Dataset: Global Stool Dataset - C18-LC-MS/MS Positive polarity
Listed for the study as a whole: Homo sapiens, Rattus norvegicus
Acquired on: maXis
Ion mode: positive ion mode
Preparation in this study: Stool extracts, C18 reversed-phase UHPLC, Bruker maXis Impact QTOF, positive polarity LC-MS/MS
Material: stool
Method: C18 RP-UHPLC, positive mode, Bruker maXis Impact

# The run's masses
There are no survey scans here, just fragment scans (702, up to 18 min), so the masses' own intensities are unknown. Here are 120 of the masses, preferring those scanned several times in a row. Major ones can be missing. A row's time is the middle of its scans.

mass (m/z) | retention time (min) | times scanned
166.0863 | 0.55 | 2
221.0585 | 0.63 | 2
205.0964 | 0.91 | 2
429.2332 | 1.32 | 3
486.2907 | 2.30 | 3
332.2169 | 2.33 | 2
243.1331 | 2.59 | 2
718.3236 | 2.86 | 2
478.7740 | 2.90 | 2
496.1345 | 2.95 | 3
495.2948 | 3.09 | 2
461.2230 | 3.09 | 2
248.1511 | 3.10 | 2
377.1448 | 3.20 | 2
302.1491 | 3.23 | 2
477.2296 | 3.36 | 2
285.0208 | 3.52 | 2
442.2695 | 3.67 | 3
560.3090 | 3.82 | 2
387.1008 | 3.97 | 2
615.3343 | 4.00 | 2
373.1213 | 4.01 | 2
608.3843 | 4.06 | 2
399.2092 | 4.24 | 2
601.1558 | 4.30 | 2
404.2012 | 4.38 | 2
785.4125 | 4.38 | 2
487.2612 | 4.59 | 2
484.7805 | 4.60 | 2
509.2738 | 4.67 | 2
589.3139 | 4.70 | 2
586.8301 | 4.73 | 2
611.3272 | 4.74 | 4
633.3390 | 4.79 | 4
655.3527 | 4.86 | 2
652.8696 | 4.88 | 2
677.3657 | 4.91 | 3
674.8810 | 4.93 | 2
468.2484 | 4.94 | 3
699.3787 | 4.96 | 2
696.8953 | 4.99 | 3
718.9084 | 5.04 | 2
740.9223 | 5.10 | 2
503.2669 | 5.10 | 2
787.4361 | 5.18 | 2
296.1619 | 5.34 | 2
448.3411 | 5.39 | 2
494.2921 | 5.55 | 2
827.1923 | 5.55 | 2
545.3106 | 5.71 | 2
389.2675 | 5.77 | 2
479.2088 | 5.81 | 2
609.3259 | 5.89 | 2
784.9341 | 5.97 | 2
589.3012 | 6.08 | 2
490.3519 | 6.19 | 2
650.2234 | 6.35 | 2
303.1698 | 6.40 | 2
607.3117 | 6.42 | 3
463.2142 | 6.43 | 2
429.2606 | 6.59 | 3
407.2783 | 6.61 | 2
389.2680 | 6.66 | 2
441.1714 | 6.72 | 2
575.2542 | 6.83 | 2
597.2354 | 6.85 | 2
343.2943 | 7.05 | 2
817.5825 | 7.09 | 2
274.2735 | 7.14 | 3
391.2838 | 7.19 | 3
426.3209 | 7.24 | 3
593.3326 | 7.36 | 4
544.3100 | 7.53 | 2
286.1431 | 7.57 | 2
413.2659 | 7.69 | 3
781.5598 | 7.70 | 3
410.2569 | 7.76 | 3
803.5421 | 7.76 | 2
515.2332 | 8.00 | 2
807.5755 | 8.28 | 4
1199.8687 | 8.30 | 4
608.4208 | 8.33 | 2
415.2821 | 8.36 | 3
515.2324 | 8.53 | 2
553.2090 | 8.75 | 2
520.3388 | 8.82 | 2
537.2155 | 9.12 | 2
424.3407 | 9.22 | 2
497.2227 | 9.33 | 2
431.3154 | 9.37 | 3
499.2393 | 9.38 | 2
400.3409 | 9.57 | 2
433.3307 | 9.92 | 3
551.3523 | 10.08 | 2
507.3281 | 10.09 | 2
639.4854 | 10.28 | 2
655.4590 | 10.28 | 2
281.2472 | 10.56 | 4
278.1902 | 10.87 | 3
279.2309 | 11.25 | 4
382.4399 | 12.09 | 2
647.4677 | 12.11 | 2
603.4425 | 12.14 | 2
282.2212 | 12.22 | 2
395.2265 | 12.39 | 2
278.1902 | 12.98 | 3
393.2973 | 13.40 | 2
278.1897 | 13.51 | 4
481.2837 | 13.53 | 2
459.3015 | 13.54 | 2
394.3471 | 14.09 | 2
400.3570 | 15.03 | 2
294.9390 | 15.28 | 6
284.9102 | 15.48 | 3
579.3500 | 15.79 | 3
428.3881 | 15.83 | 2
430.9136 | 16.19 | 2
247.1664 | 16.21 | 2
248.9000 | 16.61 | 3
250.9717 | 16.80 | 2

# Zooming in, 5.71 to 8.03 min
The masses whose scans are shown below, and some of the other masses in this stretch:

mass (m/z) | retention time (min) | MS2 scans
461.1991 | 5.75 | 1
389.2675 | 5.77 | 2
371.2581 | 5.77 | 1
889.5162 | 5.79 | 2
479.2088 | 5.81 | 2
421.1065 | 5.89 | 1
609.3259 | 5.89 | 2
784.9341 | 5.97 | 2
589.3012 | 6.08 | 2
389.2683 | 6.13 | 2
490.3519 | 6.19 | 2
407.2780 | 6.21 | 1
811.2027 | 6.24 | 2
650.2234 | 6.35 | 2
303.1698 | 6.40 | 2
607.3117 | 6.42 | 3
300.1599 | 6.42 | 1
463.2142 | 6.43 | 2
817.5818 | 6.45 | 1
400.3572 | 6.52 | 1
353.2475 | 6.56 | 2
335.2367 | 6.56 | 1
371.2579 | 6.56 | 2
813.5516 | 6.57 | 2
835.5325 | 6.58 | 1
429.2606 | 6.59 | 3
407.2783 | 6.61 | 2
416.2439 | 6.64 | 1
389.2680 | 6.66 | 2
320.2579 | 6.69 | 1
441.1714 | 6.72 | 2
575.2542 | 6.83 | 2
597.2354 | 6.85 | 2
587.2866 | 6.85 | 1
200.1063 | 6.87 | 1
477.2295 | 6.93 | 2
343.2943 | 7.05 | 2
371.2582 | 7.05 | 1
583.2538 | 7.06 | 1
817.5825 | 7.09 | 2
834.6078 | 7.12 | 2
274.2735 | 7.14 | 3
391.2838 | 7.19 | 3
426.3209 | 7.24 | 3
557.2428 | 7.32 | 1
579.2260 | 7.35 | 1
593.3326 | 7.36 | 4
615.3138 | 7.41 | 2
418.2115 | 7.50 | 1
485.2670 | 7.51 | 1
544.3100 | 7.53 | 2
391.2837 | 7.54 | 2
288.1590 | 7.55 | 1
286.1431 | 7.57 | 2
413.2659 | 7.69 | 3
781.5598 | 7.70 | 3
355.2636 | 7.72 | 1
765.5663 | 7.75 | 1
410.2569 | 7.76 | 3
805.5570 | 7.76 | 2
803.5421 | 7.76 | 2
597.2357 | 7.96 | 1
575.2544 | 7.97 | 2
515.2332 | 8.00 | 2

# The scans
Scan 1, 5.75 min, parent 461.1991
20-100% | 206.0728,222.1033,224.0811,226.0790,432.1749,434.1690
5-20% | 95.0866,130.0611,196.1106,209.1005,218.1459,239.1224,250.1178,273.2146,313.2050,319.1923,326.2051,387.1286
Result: Composition C28H30ClN2O2+; not identified further. Another ion of the same compound would help confirm this.

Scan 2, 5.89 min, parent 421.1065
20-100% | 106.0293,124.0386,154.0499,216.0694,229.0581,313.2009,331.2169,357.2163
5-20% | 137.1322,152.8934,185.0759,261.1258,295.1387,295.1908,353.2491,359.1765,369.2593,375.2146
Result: Formula candidates: C19H21N2O7S+, score 0.26. Fragments with one fitting formula: 154.0499 C7H8NO3+, 137.1322 C10H17+.

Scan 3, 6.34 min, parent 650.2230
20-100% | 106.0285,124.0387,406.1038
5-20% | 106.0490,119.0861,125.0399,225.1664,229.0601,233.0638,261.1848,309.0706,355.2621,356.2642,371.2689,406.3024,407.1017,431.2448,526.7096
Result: Best ion formula, uncertain: C34H36NO12+.
Peak formulas, by exact mass:
- 406.1038 C23H18O7+•
- 261.1848 C17H25O2+
- 233.0638 C9H13O7+
- 124.0387 C6H6NO2+
- 119.0861 C9H11+
- 106.0490 C3H8NO3+
- 106.0285 C6H4NO+
Chance of each structure for C34H35NO12 [M+H]+:
- CC12CC3OC(=O)C1COC14OC5(C2C1=O)C(O)(CCC1C4CC(O)C2(OC(=O)c4cccnc4)CC=CC(=O)C12C)C(=O)OC35C, p=0.22
- not listed, p=0.78

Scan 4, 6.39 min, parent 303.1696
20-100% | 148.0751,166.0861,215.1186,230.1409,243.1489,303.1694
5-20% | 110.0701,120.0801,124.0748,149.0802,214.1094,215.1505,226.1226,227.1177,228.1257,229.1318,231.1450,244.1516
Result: Tentatively CCC1=C(C)C(=O)NC1=Cc1[nH]c(C)c(CCC(=O)O)c1C or a related isomer (C17H22N2O3, [M+H]+). Likely class: Tetrapyrroles and derivatives.
Peak formulas, by exact mass:
- 303.1694 precursor
- 243.1489 C15H19N2O+ loss of C2H4O2
- 230.1409 C14H18N2O+•
- 229.1318 C14H17N2O+ loss of C3H6O2
- 228.1257 C14H16N2O+•
- 227.1177 C14H15N2O+ loss of C3H8O2
- 226.1226 C15H16NO+ loss of C2H7NO2
- 214.1094 C13H14N2O+•
- 166.0861 C9H12NO2+ loss of C8H11NO
- 148.0751 C9H10NO+ loss of C8H13NO2
- 124.0748 C7H10NO+ loss of C10H13NO2
- 120.0801 C8H10N+ loss of C9H13NO3
Chance of each structure for C17H22N2O3 [M+H]+:
- CCC1=C(C)C(=O)NC1=Cc1[nH]c(C)c(CCC(=O)O)c1C, p=0.10
- CCC1=C(CC)C(=Cc2[nH]cc(CCC(=O)O)c2C)NC1=O, p=0.04
- CCC1=C(C)C(=O)NC1=Cc1cc(C)c(CCCC(=O)O)[nH]1, p=0.03
- not listed, p=0.83

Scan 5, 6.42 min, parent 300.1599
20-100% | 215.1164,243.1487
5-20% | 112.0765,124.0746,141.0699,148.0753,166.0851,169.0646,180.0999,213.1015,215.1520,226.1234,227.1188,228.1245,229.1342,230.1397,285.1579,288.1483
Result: Best ion formula, uncertain: C18H22NO3+. A better scan would help confirm this. Some main peaks are unassigned, so the spectrum may be mixed.

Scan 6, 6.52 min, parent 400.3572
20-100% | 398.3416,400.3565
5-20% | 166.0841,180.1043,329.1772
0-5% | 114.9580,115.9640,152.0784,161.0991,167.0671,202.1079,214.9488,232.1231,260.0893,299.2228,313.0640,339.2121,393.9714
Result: Best ion formula, uncertain: C27H46NO+. A better scan would help confirm this.

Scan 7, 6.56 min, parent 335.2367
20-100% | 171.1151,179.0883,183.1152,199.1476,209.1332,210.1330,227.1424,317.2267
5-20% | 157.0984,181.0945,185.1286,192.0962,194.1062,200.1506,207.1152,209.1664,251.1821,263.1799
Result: Composition C24H31O+; not identified further. Possibly formed in the source.

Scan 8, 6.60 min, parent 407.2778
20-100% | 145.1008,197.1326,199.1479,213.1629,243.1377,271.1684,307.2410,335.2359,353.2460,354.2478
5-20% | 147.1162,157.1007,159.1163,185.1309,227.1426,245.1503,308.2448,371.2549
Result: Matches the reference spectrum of 3-alpha-7-beta-12-keto. Formula C24H38O5, ion [M+H]+, structure CC(CCC(=O)O)C1CCC2C3C(O)CC4CC(O)CCC4(C)C3CC(=O)C12C.
Peak formulas, by exact mass:
- 371.2549 C24H35O3+ loss of 2 H2O
- 353.2460 C24H33O2+ loss of 3 H2O
- 335.2359 C24H31O+
- 307.2410 C23H31+
- 213.1629 C16H21+ loss of C8H18O5
- 199.1479 C15H19+
- 197.1326 C15H17+
- 185.1309 C14H17+
- 159.1163 C12H15+
- 157.1007 C12H13+
- 147.1162 C11H15+
- 145.1008 C11H13+

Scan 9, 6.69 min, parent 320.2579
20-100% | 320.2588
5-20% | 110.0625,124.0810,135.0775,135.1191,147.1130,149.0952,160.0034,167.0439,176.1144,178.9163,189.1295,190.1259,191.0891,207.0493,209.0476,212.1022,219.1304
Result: Best ion formula, uncertain: C20H34NO2+.

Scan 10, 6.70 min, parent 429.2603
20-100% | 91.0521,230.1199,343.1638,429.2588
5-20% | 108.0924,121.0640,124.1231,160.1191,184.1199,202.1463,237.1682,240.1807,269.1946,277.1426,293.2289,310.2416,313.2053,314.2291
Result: Elutes with scan 8, and together they fit one molecule, C24H38O5, as [M+H]+ there and [M+Na]+ here. That would make the ion C24H38NaO5+.

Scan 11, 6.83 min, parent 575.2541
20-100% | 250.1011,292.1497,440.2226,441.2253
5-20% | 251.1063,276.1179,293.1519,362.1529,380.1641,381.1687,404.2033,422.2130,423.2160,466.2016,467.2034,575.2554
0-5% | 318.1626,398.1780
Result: Level 3: C33H35FN2O6 | [M+H]+ | para-Hydroxyatorvastatin or isomer | CC(C)c1c(C(=O)Nc2ccc(O)cc2)c(-c2ccccc2)c(-c2ccc(F)cc2)n1CCC(O)CC(O)CC(=O)O The spectrum does not separate it from ortho-Hydroxyatorvastatin (CC(C)c1c(C(=O)Nc2ccccc2O)c(-c2ccccc2)c(-c2ccc(F)cc2)n1CCC(O)CC(O)CC(=O)O).
Peak formulas, by exact mass:
- 575.2554 precursor
- 422.2130 C26H29FNO3+ loss of C7H7NO3
- 404.2033 C22H30NO6+ loss of C11H6FN
- 292.1497 C20H19FN+
- 276.1179 C19H15FN+
- 250.1011 C17H13FN+

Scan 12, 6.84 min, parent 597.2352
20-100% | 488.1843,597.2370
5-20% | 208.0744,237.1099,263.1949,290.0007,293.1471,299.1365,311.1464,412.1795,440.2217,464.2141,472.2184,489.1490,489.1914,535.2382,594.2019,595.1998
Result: Appears at about the same time as scan 11, and together they fit one molecule, C33H35FN2O6, as [M+H]+ there and [M+Na]+ here. Likely para-Hydroxyatorvastatin, CC(C)c1c(C(=O)Nc2ccc(O)cc2)c(-c2ccccc2)c(-c2ccc(F)cc2)n1CCC(O)CC(O)CC(=O)O (C33H35FN2O6, [M+Na]+). Another ion of the same compound would help confirm this.
Peak formulas, by exact mass:
- 597.2370 precursor
- 535.2382 C32H33FN2NaO3+ loss of CH2O3
- 489.1914 C30H27FN2NaO2+ loss of C3H8O4

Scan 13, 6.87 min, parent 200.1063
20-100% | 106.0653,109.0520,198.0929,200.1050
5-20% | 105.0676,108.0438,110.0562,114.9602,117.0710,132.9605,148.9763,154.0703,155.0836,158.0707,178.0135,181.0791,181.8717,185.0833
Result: Likely formula C13H13NO ([M+H]+, ion C13H14NO+).
Peak formulas, by exact mass:
- 200.1050 precursor
- 185.0833 C12H11NO+•
- 109.0520 C6H7NO+•
- 108.0438 C6H6NO+ loss of C7H8
- 106.0653 C7H8N+ loss of C6H6O

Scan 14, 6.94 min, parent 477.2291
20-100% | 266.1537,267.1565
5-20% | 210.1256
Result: C29H33ClN2O2, seen as [M+H]+. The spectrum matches Loperamide, Clc1ccc(C2(O)CCN(CCC(C(=O)N(C)C)(c3ccccc3)c3ccccc3)CC2)cc1 (MSI level 2).
Peak formulas, by exact mass:
- 266.1537 C18H20NO+ from *CCC(C(=O)N(C)C)(c1ccccc1)c1ccccc1
- 210.1256 C9H21ClNO2+

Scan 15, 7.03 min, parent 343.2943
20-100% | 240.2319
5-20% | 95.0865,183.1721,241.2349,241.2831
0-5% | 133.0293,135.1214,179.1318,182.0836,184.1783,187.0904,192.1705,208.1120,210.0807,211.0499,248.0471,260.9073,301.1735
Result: Composition C19H39N2O3+; not identified further.
Peak formulas, by exact mass:
- 240.2319 C15H30NO+ loss of C4H9NO2

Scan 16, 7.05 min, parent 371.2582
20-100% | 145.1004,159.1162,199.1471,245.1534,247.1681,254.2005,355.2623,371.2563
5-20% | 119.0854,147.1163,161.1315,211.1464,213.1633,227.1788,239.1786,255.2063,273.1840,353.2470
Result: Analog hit: cholic acid | CC(CCC(=O)O)C1CCC2C3C(O)CC4CC(O)CCC4(C)C3CC(O)C12C | [M+H-2H2O]+ | delta -2.0157 | -H2. 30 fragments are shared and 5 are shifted. That gives C24H35O3+. Treat the relationship as a lead only.
Peak formulas, by exact mass:
- 371.2563 precursor
- 353.2470 C24H33O2+ loss of H2O
- 273.1840 C18H25O2+ loss of C6H10O
- 254.2005 C19H26+•
- 247.1681 C16H23O2+ loss of C8H12O
- 245.1534 C16H21O2+ loss of C8H14O
- 239.1786 C18H23+ loss of C6H12O3
- 227.1788 C17H23+ loss of C7H12O3
- 213.1633 C16H21+ loss of C8H14O3
- 211.1464 C16H19+ loss of C8H16O3
- 199.1471 C15H19+ loss of C9H16O3
- 161.1315 C12H17+
- 159.1162 C12H15+
- 147.1163 C11H15+
- 145.1004 C11H13+
- 119.0854 C9H11+

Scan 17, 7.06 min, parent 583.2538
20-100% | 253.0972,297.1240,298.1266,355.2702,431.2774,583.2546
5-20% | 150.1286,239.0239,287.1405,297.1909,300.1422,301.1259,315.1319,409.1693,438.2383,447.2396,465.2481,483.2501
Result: Best ion formula, uncertain: C33H35N4O6+.
Peak formulas, by exact mass:
- 583.2546 precursor
- 409.1693 C30H21N2+
- 315.1319 C17H19N2O4+
- 301.1259 C12H19N3O6+•
- 300.1422 C14H22NO6+
- 297.1909 C14H25N4O3+
- 297.1240 C17H17N2O3+
- 253.0972 C15H13N2O2+

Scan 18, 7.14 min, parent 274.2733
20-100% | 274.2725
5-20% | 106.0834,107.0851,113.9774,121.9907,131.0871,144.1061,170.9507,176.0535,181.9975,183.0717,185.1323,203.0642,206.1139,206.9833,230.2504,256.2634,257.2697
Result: Best ion formula, uncertain: C16H36NO2+.

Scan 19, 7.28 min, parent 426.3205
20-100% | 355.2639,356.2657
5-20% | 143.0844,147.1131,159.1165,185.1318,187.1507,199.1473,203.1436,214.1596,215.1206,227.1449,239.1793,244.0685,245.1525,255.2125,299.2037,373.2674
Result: [M+NH4]+ of C24H40O5; probably cholic acid, CC(CCC(=O)O)C1CCC2C3C(O)CC4CC(O)CCC4(C)C3CC(O)C12C or a near isomer.
Peak formulas, by exact mass:
- 355.2639 C24H35O2+
- 214.1596 C15H20N+
- 203.1436 C14H19O+
- 199.1473 C15H19+
- 185.1318 C14H17+
- 159.1165 C12H15+
- 143.0844 C11H11+
Chance of each structure for C24H40O5 [M+NH4]+:
- cholic acid, CC(CCC(=O)O)C1CCC2C3C(O)CC4CC(O)CCC4(C)C3CC(O)C12C, p=0.28
- avicholic acid, CC(CCC(=O)O)C1C(O)CC2C3C(O)CC4CC(O)CCC4(C)C3CCC21C, p=0.07
- 1beta,3alpha,7alpha-Trihydroxy-5beta-cholan-24-oic Acid, CC(CCC(=O)O)C1CCC2C3C(O)CC4CC(O)CC(O)C4(C)C3CCC12C, p=0.05
- CC(CCC(=O)O)C1CC(O)C2C3CCC4CC(O)CCC4(C)C3C(O)CC12C, p=0.03
- not listed, p=0.57

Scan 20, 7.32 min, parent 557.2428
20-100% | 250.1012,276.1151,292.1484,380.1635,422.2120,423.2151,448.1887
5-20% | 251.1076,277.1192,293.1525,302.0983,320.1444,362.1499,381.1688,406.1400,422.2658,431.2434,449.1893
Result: Likely formula C33H33FN2O5 ([M+H]+, ion C33H34FN2O5+).
Peak formulas, by exact mass:
- 406.1400 C27H20NO3+ loss of C6H14FNO2
- 320.1444 C21H19FNO+
- 302.0983 C20H13FNO+
- 292.1484 C20H19FN+
- 251.1076 C14H16FO3+
- 250.1012 C17H13FN+
Chance of each structure for C33H33FN2O5 [M+H]+:
- O-Hydroxyatorvastatin lactone, CC(C)c1c(C(=O)Nc2ccccc2O)c(-c2ccccc2)c(-c2ccc(F)cc2)n1CCC1CC(O)CC(=O)O1, p=0.14
- P-Hydroxyatorvastatin lactone, CC(C)c1c(C(=O)Nc2ccc(O)cc2)c(-c2ccccc2)c(-c2ccc(F)cc2)n1CCC1CC(O)CC(=O)O1, p=0.13
- CC(C)c1c(C(=O)Nc2ccc(O)cc2)c(-c2ccccc2)c(-c2ccc(F)cc2)n1CCC(O)CC=CC(=O)O (in silico), p=0.06
- not listed, p=0.67

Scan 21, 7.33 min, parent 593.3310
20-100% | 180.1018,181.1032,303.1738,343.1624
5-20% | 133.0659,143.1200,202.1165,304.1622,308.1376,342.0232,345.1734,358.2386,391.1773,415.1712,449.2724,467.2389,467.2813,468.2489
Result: Likely formula C33H44N4O6 ([M+H]+, ion C33H45N4O6+).
Peak formulas, by exact mass:
- 467.2813 C30H35N4O+
- 467.2389 C28H35O6+ loss of C5H10N4
- 449.2724 C23H37N4O5+ loss of C10H8O
- 343.1624 C19H23N2O4+
- 308.1376 C18H18N3O2+
- 303.1738 C22H23O+
- 180.1018 C10H14NO2+
Chance of each structure for C33H44N4O6 [M+H]+:
- Urobilinogen, CCC1=C(C)C(Cc2[nH]c(Cc3[nH]c(CC4NC(=O)C(C)=C4CC)c(C)c3CCC(=O)O)c(CCC(=O)O)c2C)NC1=O, p=0.47
- C=CC1=C(O)NC(Cc2[nH]c(Cc3[nH]c(C=C4NC(=O)C(C)C4CC)c(C)c3CCC(=O)O)c(CCC(=O)O)c2C)C1C, p=0.04
- not listed, p=0.49

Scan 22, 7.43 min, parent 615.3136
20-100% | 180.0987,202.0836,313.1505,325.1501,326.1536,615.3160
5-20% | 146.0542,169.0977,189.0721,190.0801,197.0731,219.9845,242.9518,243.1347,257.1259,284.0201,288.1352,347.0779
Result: Elutes with scan 21, and together they fit one molecule, C33H44N4O6, as [M+H]+ there and [M+Na]+ here. So this ion is probably C33H44N4NaO6+.
Peak formulas, by exact mass:
- 615.3160 precursor
- 288.1352 C18H19NNaO+
- 257.1259 C13H18N2NaO2+
- 202.0836 C10H13NNaO2+
- 190.0801 C4H13N3NaO4+
- 189.0721 C6H14NaO5+
- 180.0987 C8H15NNaO2+
Chance of each structure for C33H44N4O6 [M+Na]+:
- Urobilinogen, CCC1=C(C)C(Cc2[nH]c(Cc3[nH]c(CC4NC(=O)C(C)=C4CC)c(C)c3CCC(=O)O)c(CCC(=O)O)c2C)NC1=O, p=0.47
- not listed, p=0.53

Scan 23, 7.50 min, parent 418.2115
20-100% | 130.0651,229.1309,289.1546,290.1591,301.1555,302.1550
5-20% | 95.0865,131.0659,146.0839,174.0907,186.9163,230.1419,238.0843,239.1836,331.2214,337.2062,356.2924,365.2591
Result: Composition C25H28N3O3+; not identified further. A better scan would help confirm this.

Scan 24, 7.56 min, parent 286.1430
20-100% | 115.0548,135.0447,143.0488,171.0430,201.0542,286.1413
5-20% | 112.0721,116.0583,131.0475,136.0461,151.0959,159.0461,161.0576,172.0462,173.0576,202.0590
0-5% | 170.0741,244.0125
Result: Composition C17H20NO3+; not identified further. Likely class: Benzodioxoles. A better scan would help confirm this.
Peak formulas, by exact mass:
- 286.1413 precursor
- 201.0542 C12H9O3+ loss of C5H11N
- 171.0430 C11H7O2+ loss of C6H13NO
- 143.0488 C10H7O+ loss of C7H13NO2
- 115.0548 C9H7+ loss of C8H13NO3

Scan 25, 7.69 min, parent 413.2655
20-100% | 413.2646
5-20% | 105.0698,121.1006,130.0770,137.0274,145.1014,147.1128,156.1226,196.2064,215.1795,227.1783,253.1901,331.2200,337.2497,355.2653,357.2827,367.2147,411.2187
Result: Best ion formula, uncertain: C24H38NaO4+.

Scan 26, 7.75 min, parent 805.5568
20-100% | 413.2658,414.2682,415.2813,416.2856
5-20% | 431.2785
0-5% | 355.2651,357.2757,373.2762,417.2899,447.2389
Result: Best ion formula, uncertain: C48H78NaO8+.
Peak formulas, by exact mass:
- 431.2785 C26H39O5+
Chance of each structure for C48H78O8 [M+Na]+:
- CC(CCC(=O)OC1CCC2(C)C(C1)CC(O)C1C2CC(O)C2(C)C(C(C)CCC(=O)O)CCC12)C1CCC2C3CCC4CC(O)CCC4(C)C3CC(O)C12C, p=0.13
- CC(CCC(=O)OC1CCC2(C)C(C1)CC(O)C1C2CC(O)C2(C)C(C(C)CCC(=O)O)CCC12)C1CCC2C3C(O)CC4CC(O)CCC4(C)C3CCC12C, p=0.11
- not listed, p=0.76

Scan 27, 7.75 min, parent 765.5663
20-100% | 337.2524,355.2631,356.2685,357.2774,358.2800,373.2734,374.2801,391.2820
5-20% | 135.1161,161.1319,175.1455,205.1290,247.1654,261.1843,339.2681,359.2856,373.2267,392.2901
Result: Likely formula C48H76O7 ([M+H]+, ion C48H77O7+).
Peak formulas, by exact mass:
- 391.2820 C24H39O4+
- 374.2801 C24H38O3+•
- 373.2734 C24H37O3+
- 357.2774 C24H37O2+
- 355.2631 C24H35O2+
- 339.2681 C24H35O+
- 337.2524 C24H33O+
- 261.1843 C17H25O2+
- 161.1319 C12H17+
- 135.1161 C10H15+
Chance of each structure:
- CC(CCC(=O)OC1CCC2(C)C(C1)CC(O)C1C2CCC2(C)C(C(C)CCC(=O)O)CCC12)C1CCC2C3C(=O)CC4CC(O)CCC4(C)C3CCC12C as [M+H]+, p=0.26
- CC(CCC(=O)O)C1CCC2C3C(O)CC4CC(OC(=O)CCC(C)C5CCC6C7C(O)CC8CC(O)CCC8(C)C7CC(O)C56C)CCC4(C)C3CCC12C as [M+H-H2O]+, p=0.09
- CC(CCC(=O)OC1CCC2(C)C(CCC3C2CC(O)C2(C)C(C(C)CCC(=O)O)CCC32)C1)C1CCC2C3CCC4CC(O)CCC4(C)C3CC(=O)C12C as [M+H]+, p=0.04
- CC(CCC(=O)O)C1CCC2C3C(O)CC4CC(OC(=O)CCC(C)C5CCC6C7CCC8CC(O)CCC8(C)C7CC(=O)C56C)CCC4(C)C3CCC12C as [M+H]+ (in silico), p=0.03
- not listed, p=0.58

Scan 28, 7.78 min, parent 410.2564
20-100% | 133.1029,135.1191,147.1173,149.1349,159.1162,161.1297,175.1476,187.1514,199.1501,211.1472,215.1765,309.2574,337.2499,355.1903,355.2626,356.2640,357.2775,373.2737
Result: Fragments with one fitting formula: 159.1162 C12H15+, 147.1173 C11H15+.

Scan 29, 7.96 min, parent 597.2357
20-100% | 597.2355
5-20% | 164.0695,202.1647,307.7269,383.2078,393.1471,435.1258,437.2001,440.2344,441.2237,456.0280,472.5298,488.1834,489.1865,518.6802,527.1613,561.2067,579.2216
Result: [M+Na]+ of C33H35FN2O6; probably ortho-Hydroxyatorvastatin, CC(C)c1c(C(=O)Nc2ccccc2O)c(-c2ccccc2)c(-c2ccc(F)cc2)n1CCC(O)CC(O)CC(=O)O or a near isomer. A better scan would help confirm this.
Peak formulas, by exact mass:
- 597.2355 precursor
- 579.2216 C33H33FN2NaO5+ loss of H2O
- 489.1865 C30H28NNaO4+•
- 164.0695 C9H10NO2+
Chance of each structure for C33H35FN2O6 [M+Na]+:
- ortho-Hydroxyatorvastatin, CC(C)c1c(C(=O)Nc2ccccc2O)c(-c2ccccc2)c(-c2ccc(F)cc2)n1CCC(O)CC(O)CC(=O)O, p=0.33
- para-Hydroxyatorvastatin, CC(C)c1c(C(=O)Nc2ccc(O)cc2)c(-c2ccccc2)c(-c2ccc(F)cc2)n1CCC(O)CC(O)CC(=O)O, p=0.15
- CC(C)c1c(C(=O)Nc2cccc(O)c2)c(-c2ccccc2)c(-c2ccc(F)cc2)n1CCC(O)CC(O)CC(=O)O, p=0.03
- not listed, p=0.49

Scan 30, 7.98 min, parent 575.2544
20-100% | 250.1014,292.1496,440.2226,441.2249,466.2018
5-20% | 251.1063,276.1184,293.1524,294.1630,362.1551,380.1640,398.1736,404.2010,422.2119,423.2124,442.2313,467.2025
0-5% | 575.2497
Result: Comes out with scan 29, and together they fit one molecule, C33H35FN2O6, as [M+Na]+ there and [M+H]+ here. From this scan alone: Formula C33H35FN2O6, ion [M+H]+. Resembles para-Hydroxyatorvastatin (CC(C)c1c(C(=O)Nc2ccc(O)cc2)c(-c2ccccc2)c(-c2ccc(F)cc2)n1CCC(O)CC(O)CC(=O)O) but not peak for peak; possibly an isomer. Could also be ortho-Hydroxyatorvastatin (CC(C)c1c(C(=O)Nc2ccccc2O)c(-c2ccccc2)c(-c2ccc(F)cc2)n1CCC(O)CC(O)CC(=O)O).
Peak formulas, by exact mass:
- 575.2497 precursor
- 362.1551 C23H21FNO2+
- 294.1630 C20H21FN+
- 292.1496 C20H19FN+
- 276.1184 C19H15FN+
- 250.1014 C17H13FN+

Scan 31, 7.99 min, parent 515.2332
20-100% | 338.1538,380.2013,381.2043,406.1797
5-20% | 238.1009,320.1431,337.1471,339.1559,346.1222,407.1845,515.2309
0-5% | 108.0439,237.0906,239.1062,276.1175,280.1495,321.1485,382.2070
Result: Likely formula C31H31FN2O4 ([M+H]+, ion C31H32FN2O4+).
Peak formulas, by exact mass:
- 515.2309 precursor
- 346.1222 C22H17FNO2+ loss of C9H15NO2
- 280.1495 C19H19FN+
- 238.1009 C16H13FN+
- 108.0439 C6H6NO+
Chance of each structure for C31H31FN2O4 [M+H]+:
- CC(C)c1c(C(=O)Nc2ccc(O)cc2)c(-c2ccccc2)c(-c2ccc(F)cc2)n1CCCCC(=O)O (in silico), p=0.16
- not listed, p=0.84

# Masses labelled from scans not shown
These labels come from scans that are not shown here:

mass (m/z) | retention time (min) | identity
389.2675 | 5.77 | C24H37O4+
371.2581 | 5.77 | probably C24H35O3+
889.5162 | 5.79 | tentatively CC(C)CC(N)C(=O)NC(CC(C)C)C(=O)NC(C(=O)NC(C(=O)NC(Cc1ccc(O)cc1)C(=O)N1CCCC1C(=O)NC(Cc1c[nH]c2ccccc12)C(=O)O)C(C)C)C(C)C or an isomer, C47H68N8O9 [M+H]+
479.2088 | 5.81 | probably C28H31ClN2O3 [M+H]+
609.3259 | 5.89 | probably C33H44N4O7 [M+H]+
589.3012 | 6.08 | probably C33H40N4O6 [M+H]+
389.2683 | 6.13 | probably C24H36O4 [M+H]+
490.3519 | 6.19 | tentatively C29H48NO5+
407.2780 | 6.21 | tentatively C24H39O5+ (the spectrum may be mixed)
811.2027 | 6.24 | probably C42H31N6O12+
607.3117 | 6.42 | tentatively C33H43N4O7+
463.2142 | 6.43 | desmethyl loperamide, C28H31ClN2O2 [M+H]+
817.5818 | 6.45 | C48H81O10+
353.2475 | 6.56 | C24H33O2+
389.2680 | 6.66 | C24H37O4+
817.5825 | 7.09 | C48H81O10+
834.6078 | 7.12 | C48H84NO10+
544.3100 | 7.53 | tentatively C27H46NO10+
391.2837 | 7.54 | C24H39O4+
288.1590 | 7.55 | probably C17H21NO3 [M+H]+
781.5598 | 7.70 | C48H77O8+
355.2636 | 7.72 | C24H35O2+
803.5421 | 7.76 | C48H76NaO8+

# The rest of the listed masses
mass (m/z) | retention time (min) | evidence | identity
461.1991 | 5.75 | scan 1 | probably C28H30ClN2O2+
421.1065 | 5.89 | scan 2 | unlabelled
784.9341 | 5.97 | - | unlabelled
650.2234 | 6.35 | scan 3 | tentatively C34H36NO12+
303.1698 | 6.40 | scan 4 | tentatively CCC1=C(C)C(=O)NC1=Cc1[nH]c(C)c(CCC(=O)O)c1C or an isomer, C17H22N2O3 [M+H]+
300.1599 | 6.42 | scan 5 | tentatively C18H22NO3+ (the spectrum may be mixed)
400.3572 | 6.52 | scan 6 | tentatively C27H46NO+
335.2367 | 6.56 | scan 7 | probably C24H31O+
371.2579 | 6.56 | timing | probably [M+H-2H2O]+ of the molecule that gives 407.2783 (putatively 3-alpha-7-beta-12-keto)
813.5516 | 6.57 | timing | probably [2M+H]+ of the molecule that gives 407.2783 (putatively 3-alpha-7-beta-12-keto)
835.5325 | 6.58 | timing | probably [2M+Na]+ of the molecule that gives 407.2783 (putatively 3-alpha-7-beta-12-keto)
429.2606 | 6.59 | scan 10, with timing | probably [M+Na]+ of the molecule that gives 407.2783 (putatively 3-alpha-7-beta-12-keto)
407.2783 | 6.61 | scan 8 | putatively 3-alpha-7-beta-12-keto, C24H38O5 [M+H]+
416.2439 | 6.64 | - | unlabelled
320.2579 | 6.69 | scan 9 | tentatively C20H34NO2+
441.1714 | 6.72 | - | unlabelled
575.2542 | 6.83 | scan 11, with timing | probably [M+H]+ of the molecule that gives 597.2354 (likely para-Hydroxyatorvastatin)
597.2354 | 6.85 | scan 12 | likely para-Hydroxyatorvastatin, C33H35FN2O6 [M+Na]+
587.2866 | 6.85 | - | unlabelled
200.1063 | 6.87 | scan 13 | probably C13H13NO [M+H]+
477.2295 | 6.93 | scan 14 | putatively Loperamide, C29H33ClN2O2 [M+H]+
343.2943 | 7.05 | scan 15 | C19H39N2O3+
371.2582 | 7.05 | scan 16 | C24H35O3+
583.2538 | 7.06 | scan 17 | tentatively C33H35N4O6+
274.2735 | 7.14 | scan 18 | tentatively C16H36NO2+
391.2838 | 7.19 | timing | probably [M+H-H2O]+ of the molecule that gives 426.3209 (likely cholic acid or an isomer)
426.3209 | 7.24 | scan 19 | likely cholic acid or an isomer, C24H40O5 [M+NH4]+
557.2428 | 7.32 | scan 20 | probably C33H33FN2O5 [M+H]+
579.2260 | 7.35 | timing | probably [M+Na]+ of the molecule that gives 557.2428 (C33H33FN2O5)
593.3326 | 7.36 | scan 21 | probably C33H44N4O6 [M+H]+
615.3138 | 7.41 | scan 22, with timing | probably [M+Na]+ of the molecule that gives 593.3326 (C33H44N4O6)
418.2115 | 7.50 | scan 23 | probably C25H28N3O3+
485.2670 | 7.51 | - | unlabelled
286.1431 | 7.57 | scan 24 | probably C17H20NO3+
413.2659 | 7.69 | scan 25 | tentatively C24H38NaO4+
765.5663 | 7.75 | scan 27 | probably C48H76O7 [M+H]+
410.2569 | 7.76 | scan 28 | unlabelled
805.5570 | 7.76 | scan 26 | tentatively C48H78NaO8+
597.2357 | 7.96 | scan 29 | likely ortho-Hydroxyatorvastatin or an isomer, C33H35FN2O6 [M+Na]+
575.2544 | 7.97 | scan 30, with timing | tentatively para-Hydroxyatorvastatin or an isomer, C33H35FN2O6 [M+H]+, though it may just be [M+H]+ of the molecule that gives 597.2357 (likely ortho-Hydroxyatorvastatin or an isomer)
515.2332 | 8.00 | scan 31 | probably C31H31FN2O4 [M+H]+

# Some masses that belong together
- At 6.61 min, 5 masses probably come from one molecule, putatively 3-alpha-7-beta-12-keto (C24H38O5): 407.2783 [M+H]+, 429.2606 [M+Na]+, 371.2579 [M+H-2H2O]+, 813.5516 [2M+H]+ and 835.5325 [2M+Na]+.
- At 6.85 min, 2 masses probably come from one molecule, likely para-Hydroxyatorvastatin (C33H35FN2O6): 597.2354 [M+Na]+ and 575.2542 [M+H]+.
- At 7.24 min, 2 masses probably come from one molecule, likely cholic acid or an isomer (C24H40O5): 426.3209 [M+NH4]+ and 391.2838 [M+H-H2O]+.
- At 7.32 min, 2 masses probably come from one molecule, C33H33FN2O5: 557.2428 [M+H]+ and 579.2260 [M+Na]+.
- At 7.36 min, 2 masses probably come from one molecule, C33H44N4O6: 593.3326 [M+H]+ and 615.3138 [M+Na]+.